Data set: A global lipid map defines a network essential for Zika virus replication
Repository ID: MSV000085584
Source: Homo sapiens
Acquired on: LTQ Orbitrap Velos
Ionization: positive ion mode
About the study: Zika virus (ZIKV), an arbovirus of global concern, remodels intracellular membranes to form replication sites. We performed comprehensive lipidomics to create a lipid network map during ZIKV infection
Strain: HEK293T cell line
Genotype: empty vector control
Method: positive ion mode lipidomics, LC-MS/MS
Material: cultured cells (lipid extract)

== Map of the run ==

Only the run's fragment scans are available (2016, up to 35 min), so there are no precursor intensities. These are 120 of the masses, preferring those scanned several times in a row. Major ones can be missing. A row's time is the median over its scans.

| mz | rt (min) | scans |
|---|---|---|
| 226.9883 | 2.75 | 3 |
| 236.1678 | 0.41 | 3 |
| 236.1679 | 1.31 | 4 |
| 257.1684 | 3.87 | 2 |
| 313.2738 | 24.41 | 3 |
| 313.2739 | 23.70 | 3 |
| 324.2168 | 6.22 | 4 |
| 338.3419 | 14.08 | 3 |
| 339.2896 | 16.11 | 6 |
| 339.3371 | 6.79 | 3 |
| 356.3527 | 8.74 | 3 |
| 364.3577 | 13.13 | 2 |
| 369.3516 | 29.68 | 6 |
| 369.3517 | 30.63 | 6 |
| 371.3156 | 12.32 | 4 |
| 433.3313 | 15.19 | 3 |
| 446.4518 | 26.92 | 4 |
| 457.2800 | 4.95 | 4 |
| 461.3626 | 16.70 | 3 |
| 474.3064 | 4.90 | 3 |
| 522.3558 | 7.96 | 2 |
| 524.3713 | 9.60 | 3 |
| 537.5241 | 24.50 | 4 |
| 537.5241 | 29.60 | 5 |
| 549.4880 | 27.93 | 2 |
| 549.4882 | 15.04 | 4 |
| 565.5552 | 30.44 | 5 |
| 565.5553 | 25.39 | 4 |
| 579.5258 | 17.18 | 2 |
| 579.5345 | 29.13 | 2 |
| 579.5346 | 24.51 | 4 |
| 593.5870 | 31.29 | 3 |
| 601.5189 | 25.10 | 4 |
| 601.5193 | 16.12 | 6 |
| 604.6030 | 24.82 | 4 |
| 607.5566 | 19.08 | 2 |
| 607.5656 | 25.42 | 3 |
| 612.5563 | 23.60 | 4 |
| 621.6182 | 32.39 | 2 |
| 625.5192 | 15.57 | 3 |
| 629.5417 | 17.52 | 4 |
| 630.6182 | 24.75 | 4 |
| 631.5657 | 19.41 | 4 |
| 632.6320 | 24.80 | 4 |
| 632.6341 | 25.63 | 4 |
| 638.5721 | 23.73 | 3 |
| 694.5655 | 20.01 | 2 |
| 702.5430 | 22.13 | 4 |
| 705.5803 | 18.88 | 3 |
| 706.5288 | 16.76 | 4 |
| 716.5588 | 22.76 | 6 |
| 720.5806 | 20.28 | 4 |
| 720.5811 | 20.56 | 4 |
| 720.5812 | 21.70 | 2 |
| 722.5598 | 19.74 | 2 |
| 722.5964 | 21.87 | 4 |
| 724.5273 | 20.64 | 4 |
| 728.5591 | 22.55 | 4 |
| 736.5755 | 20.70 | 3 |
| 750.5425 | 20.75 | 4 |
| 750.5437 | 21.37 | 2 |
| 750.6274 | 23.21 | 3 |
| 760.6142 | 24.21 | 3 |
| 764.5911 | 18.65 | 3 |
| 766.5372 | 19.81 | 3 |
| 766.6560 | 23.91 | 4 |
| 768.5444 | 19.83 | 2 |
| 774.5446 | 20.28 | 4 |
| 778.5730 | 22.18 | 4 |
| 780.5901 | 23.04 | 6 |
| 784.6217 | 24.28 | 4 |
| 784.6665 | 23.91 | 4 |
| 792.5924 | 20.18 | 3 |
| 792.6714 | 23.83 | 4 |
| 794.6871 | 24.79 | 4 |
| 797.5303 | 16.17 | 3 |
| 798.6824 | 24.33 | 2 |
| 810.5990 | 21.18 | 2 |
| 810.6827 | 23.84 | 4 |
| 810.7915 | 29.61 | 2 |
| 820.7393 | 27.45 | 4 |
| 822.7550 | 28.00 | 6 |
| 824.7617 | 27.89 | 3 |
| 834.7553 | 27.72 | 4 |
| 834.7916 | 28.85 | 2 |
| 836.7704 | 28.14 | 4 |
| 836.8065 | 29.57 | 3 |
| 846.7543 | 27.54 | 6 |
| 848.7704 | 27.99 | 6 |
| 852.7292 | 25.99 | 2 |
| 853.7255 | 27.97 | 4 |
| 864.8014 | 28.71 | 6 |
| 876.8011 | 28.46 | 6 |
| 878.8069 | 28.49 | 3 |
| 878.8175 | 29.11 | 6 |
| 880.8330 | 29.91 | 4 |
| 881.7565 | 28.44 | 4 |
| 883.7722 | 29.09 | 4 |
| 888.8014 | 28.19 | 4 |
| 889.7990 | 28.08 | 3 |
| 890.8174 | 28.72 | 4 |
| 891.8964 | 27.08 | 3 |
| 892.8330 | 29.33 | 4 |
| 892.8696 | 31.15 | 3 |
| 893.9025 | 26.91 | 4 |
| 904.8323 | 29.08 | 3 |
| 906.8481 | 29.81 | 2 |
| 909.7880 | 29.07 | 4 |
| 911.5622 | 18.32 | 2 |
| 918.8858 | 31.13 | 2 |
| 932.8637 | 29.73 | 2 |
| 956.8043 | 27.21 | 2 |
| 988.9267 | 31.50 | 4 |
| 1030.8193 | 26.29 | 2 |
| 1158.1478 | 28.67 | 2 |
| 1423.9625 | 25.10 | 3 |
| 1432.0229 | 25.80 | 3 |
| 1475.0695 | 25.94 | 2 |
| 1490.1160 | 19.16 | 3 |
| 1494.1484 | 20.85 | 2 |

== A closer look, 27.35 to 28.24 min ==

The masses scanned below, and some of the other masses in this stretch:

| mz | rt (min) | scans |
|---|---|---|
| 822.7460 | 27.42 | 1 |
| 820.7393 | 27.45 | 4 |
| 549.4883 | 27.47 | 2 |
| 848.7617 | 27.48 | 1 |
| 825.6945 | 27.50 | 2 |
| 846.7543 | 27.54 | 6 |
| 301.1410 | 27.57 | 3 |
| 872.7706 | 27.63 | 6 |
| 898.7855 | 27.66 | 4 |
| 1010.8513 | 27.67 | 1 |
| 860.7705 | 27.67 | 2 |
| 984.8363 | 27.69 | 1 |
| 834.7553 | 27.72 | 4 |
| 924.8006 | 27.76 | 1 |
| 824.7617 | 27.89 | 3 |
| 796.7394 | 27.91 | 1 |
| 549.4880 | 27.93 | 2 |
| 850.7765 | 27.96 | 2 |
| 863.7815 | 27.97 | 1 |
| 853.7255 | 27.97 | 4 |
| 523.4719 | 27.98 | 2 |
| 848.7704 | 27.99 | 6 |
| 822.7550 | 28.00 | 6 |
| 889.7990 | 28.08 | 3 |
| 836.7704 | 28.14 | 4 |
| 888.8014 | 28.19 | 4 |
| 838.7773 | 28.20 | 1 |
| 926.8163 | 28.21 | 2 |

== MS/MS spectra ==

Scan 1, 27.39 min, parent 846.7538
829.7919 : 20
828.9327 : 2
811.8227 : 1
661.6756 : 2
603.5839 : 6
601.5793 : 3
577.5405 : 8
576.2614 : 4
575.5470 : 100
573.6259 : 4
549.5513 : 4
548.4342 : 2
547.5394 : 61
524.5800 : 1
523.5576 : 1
Composition C53H100NO6+; not identified further. This scan alone may not settle the call.

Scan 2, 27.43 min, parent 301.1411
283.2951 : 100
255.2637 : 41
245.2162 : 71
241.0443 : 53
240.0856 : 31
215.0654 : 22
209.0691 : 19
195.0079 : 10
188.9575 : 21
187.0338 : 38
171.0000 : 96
Ion formula probably C16H22NaO4+.

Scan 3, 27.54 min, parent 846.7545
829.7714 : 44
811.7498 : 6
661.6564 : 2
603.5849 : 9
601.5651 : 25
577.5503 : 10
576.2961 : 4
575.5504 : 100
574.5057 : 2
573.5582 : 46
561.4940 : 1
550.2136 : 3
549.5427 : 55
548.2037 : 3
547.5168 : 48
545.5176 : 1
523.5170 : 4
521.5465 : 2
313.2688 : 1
Ion formula probably C53H100NO6+.

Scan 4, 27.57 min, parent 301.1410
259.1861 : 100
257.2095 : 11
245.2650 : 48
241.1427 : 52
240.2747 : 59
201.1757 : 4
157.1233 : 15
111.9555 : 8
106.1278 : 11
Ion formula probably C16H22NaO4+. Some main peaks are unassigned, so the spectrum may be mixed.

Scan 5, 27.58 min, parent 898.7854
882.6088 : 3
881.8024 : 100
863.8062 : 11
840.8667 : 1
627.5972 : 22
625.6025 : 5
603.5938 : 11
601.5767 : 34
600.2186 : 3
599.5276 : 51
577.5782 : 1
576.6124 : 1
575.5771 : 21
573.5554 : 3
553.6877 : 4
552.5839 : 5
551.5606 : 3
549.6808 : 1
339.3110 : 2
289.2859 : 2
Fragment formulas: 601.5767 C37H77O5+, 575.5771 C39H75O2+. Ion formula probably C57H104NO6+.

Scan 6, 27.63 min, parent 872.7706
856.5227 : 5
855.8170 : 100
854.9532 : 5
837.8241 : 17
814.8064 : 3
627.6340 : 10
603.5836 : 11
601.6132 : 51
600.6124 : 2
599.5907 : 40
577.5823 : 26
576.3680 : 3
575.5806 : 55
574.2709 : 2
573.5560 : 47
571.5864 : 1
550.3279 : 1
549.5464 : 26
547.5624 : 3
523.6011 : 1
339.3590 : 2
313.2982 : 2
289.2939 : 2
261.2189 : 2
Ion formula probably C55H102NO6+.

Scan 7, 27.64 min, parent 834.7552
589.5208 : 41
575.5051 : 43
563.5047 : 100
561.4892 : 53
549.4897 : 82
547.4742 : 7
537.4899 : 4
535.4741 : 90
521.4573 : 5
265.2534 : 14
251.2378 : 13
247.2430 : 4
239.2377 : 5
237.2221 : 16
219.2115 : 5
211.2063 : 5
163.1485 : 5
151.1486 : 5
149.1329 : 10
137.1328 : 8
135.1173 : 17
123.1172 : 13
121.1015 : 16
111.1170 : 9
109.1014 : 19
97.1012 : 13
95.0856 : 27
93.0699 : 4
triacylglycerol; TG 49:2; C52H96O6; [M+NH4]+. Sum composition; the individual chains are not resolved.

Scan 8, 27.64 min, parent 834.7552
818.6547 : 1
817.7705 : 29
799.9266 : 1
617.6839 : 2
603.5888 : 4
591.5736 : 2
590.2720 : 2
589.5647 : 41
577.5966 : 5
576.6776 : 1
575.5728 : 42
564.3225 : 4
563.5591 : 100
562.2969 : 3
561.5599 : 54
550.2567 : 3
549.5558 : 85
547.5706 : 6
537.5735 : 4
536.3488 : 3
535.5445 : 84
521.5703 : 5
Composition C52H100NO6+; not identified further. This scan alone may not settle the call.

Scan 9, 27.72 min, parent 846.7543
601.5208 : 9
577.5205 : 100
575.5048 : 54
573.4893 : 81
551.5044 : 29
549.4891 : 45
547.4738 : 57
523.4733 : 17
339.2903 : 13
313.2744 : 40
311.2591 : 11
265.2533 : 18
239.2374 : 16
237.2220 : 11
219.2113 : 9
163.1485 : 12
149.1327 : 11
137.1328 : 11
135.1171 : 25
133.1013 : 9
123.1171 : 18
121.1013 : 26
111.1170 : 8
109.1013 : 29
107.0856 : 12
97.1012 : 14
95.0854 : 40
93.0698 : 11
Lipid: TG 50:3 (C53H96O6, [M+NH4]+).

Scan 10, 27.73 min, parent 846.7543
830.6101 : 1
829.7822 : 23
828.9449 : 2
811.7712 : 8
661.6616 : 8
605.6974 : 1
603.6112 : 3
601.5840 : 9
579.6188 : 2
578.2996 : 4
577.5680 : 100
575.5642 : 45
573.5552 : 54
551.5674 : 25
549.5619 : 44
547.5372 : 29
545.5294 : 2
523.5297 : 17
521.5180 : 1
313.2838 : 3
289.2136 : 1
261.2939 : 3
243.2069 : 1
Ion formula probably C53H100NO6+.

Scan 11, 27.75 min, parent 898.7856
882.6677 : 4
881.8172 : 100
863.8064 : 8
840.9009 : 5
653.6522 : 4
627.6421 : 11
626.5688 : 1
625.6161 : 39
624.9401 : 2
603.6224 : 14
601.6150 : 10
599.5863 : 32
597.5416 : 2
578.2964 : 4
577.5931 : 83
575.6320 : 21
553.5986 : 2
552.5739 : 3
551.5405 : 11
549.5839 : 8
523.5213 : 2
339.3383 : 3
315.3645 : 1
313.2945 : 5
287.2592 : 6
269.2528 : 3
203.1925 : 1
Ion formula probably C57H104NO6+.

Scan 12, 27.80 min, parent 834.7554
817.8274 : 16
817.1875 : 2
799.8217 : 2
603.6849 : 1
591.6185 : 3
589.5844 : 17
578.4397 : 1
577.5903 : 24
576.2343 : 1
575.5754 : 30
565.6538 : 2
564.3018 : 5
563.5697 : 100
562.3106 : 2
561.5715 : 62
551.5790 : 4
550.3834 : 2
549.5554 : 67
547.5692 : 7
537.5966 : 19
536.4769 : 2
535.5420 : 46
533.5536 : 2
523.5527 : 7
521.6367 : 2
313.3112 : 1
Composition C52H100NO6+; not identified further. This scan alone may not settle the call.

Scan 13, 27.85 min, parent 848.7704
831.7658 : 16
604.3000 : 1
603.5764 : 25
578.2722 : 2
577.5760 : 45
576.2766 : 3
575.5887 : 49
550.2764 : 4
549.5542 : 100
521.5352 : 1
Ion formula probably C53H102NO6+. This scan alone may not settle the call.

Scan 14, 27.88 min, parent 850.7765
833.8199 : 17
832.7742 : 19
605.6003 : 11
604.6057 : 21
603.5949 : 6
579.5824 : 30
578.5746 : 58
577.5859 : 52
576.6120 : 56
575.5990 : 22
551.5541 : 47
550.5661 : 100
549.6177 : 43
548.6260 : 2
Ion formula probably C53H102NO6+. The selected precursor is its M+2 isotope peak.

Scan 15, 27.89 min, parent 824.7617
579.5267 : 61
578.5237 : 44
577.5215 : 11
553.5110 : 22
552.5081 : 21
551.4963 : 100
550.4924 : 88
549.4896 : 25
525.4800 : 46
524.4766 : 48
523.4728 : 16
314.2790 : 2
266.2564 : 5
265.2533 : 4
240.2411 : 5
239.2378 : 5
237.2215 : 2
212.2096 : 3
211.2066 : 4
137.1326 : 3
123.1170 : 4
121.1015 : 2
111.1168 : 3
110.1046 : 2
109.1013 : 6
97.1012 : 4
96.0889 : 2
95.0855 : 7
Ion formula probably C51H100NO6+. The selected precursor is its M+2 isotope peak.

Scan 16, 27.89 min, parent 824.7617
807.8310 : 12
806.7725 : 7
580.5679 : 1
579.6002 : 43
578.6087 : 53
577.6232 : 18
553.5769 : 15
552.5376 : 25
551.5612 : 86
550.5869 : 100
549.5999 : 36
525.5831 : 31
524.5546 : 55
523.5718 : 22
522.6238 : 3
Composition C51H100NO6+; not identified further. The selected precursor is its M+2 isotope peak.

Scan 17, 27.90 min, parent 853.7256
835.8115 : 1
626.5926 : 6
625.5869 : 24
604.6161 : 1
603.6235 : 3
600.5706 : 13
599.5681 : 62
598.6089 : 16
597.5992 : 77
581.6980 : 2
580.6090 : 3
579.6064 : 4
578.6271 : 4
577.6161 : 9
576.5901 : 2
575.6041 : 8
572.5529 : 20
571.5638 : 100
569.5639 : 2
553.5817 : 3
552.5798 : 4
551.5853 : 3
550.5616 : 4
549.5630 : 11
Composition C53H98NaO6+; not identified further. This scan alone may not settle the call.

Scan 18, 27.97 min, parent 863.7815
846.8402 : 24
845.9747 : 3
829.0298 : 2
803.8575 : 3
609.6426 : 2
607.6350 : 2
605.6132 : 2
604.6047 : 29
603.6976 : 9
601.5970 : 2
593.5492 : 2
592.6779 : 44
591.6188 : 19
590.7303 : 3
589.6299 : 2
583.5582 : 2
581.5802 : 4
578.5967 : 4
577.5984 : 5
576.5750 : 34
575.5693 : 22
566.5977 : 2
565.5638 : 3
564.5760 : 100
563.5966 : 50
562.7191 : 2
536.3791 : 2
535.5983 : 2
Composition C53H103N2O6+; not identified further. Another ion of the same compound would help confirm this.

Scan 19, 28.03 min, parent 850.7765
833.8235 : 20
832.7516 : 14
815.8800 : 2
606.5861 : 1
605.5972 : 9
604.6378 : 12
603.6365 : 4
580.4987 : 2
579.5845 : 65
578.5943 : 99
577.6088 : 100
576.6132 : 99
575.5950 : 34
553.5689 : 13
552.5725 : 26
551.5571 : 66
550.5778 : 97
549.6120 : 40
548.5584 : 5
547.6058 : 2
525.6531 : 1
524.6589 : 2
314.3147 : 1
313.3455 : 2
Ion formula probably C53H102NO6+. The selected precursor is its M+2 isotope peak.

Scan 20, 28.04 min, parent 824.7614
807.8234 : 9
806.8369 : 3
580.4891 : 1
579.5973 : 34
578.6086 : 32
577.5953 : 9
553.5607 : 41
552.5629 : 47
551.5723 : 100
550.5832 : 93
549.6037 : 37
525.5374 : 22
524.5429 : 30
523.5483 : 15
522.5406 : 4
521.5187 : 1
Ion formula probably C51H100NO6+. The selected precursor is its M+2 isotope peak.

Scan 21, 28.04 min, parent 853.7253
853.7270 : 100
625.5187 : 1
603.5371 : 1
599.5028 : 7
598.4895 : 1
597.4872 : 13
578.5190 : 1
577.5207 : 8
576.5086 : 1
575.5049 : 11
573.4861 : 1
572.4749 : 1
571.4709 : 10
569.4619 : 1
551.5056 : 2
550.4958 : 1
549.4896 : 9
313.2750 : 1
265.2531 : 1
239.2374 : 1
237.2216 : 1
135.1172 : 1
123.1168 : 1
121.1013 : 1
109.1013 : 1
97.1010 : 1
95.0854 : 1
C53H98NaO6+; most likely C53H98O6 as [M+Na]+. No structure assigned. Class: Glycerolipids.

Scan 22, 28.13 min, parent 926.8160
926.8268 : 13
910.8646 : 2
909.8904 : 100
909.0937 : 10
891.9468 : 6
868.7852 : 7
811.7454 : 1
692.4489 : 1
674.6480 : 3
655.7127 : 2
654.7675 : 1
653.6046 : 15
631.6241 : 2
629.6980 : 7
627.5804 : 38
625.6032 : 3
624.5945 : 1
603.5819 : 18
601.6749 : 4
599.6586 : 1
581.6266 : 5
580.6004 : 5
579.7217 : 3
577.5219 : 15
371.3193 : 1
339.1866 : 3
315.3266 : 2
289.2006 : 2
Ion formula probably C59H108NO6+. Some main peaks are unassigned, so the spectrum may be mixed.

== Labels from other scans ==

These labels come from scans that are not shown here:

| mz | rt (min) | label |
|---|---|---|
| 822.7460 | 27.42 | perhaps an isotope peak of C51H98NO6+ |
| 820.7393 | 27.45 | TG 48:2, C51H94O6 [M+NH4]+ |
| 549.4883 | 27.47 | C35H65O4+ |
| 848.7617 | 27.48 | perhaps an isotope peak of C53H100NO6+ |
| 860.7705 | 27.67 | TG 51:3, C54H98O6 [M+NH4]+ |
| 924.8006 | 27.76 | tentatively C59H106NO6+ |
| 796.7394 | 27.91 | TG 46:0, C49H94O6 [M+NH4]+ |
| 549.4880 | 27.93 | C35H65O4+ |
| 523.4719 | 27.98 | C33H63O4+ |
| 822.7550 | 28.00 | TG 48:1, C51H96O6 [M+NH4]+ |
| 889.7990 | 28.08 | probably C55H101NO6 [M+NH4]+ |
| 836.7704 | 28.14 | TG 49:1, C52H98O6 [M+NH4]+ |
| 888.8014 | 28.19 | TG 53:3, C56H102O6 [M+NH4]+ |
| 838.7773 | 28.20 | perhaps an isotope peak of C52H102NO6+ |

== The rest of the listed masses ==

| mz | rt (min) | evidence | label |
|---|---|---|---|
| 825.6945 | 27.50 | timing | probably [M+Na]+ of the molecule that gives 820.7393 (TG 48:2) |
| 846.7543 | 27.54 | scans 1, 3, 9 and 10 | TG 50:3, C53H96O6 [M+NH4]+ |
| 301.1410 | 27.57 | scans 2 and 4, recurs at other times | tentatively C16H22NaO4+ (perhaps background, or a peak's tail) |
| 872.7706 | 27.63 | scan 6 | tentatively C55H102NO6+ |
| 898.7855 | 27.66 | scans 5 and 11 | tentatively C57H104NO6+ |
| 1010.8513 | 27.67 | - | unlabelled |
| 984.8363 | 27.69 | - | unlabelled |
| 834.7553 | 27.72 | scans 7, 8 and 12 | TG 49:2, C52H96O6 [M+NH4]+ |
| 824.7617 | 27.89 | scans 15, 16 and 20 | perhaps an isotope peak of C51H100NO6+ |
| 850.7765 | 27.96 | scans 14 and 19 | perhaps an isotope peak of C53H102NO6+ |
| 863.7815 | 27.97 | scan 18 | probably C53H103N2O6+ |
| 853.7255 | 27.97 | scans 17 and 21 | probably C53H98O6 [M+Na]+ |
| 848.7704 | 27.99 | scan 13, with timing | probably [M+NH4]+ of the molecule that gives 853.7255 (C53H98O6) |
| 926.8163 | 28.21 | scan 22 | tentatively C59H108NO6+ (the spectrum may be mixed) |

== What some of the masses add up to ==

- At 27.45 min, 2 masses probably come from one molecule, TG 48:2 (C51H94O6): 820.7393 [M+NH4]+ and 825.6945 [M+Na]+.
- At 27.97 min, 2 masses probably come from one molecule, C53H98O6: 853.7255 [M+Na]+ and 848.7704 [M+NH4]+.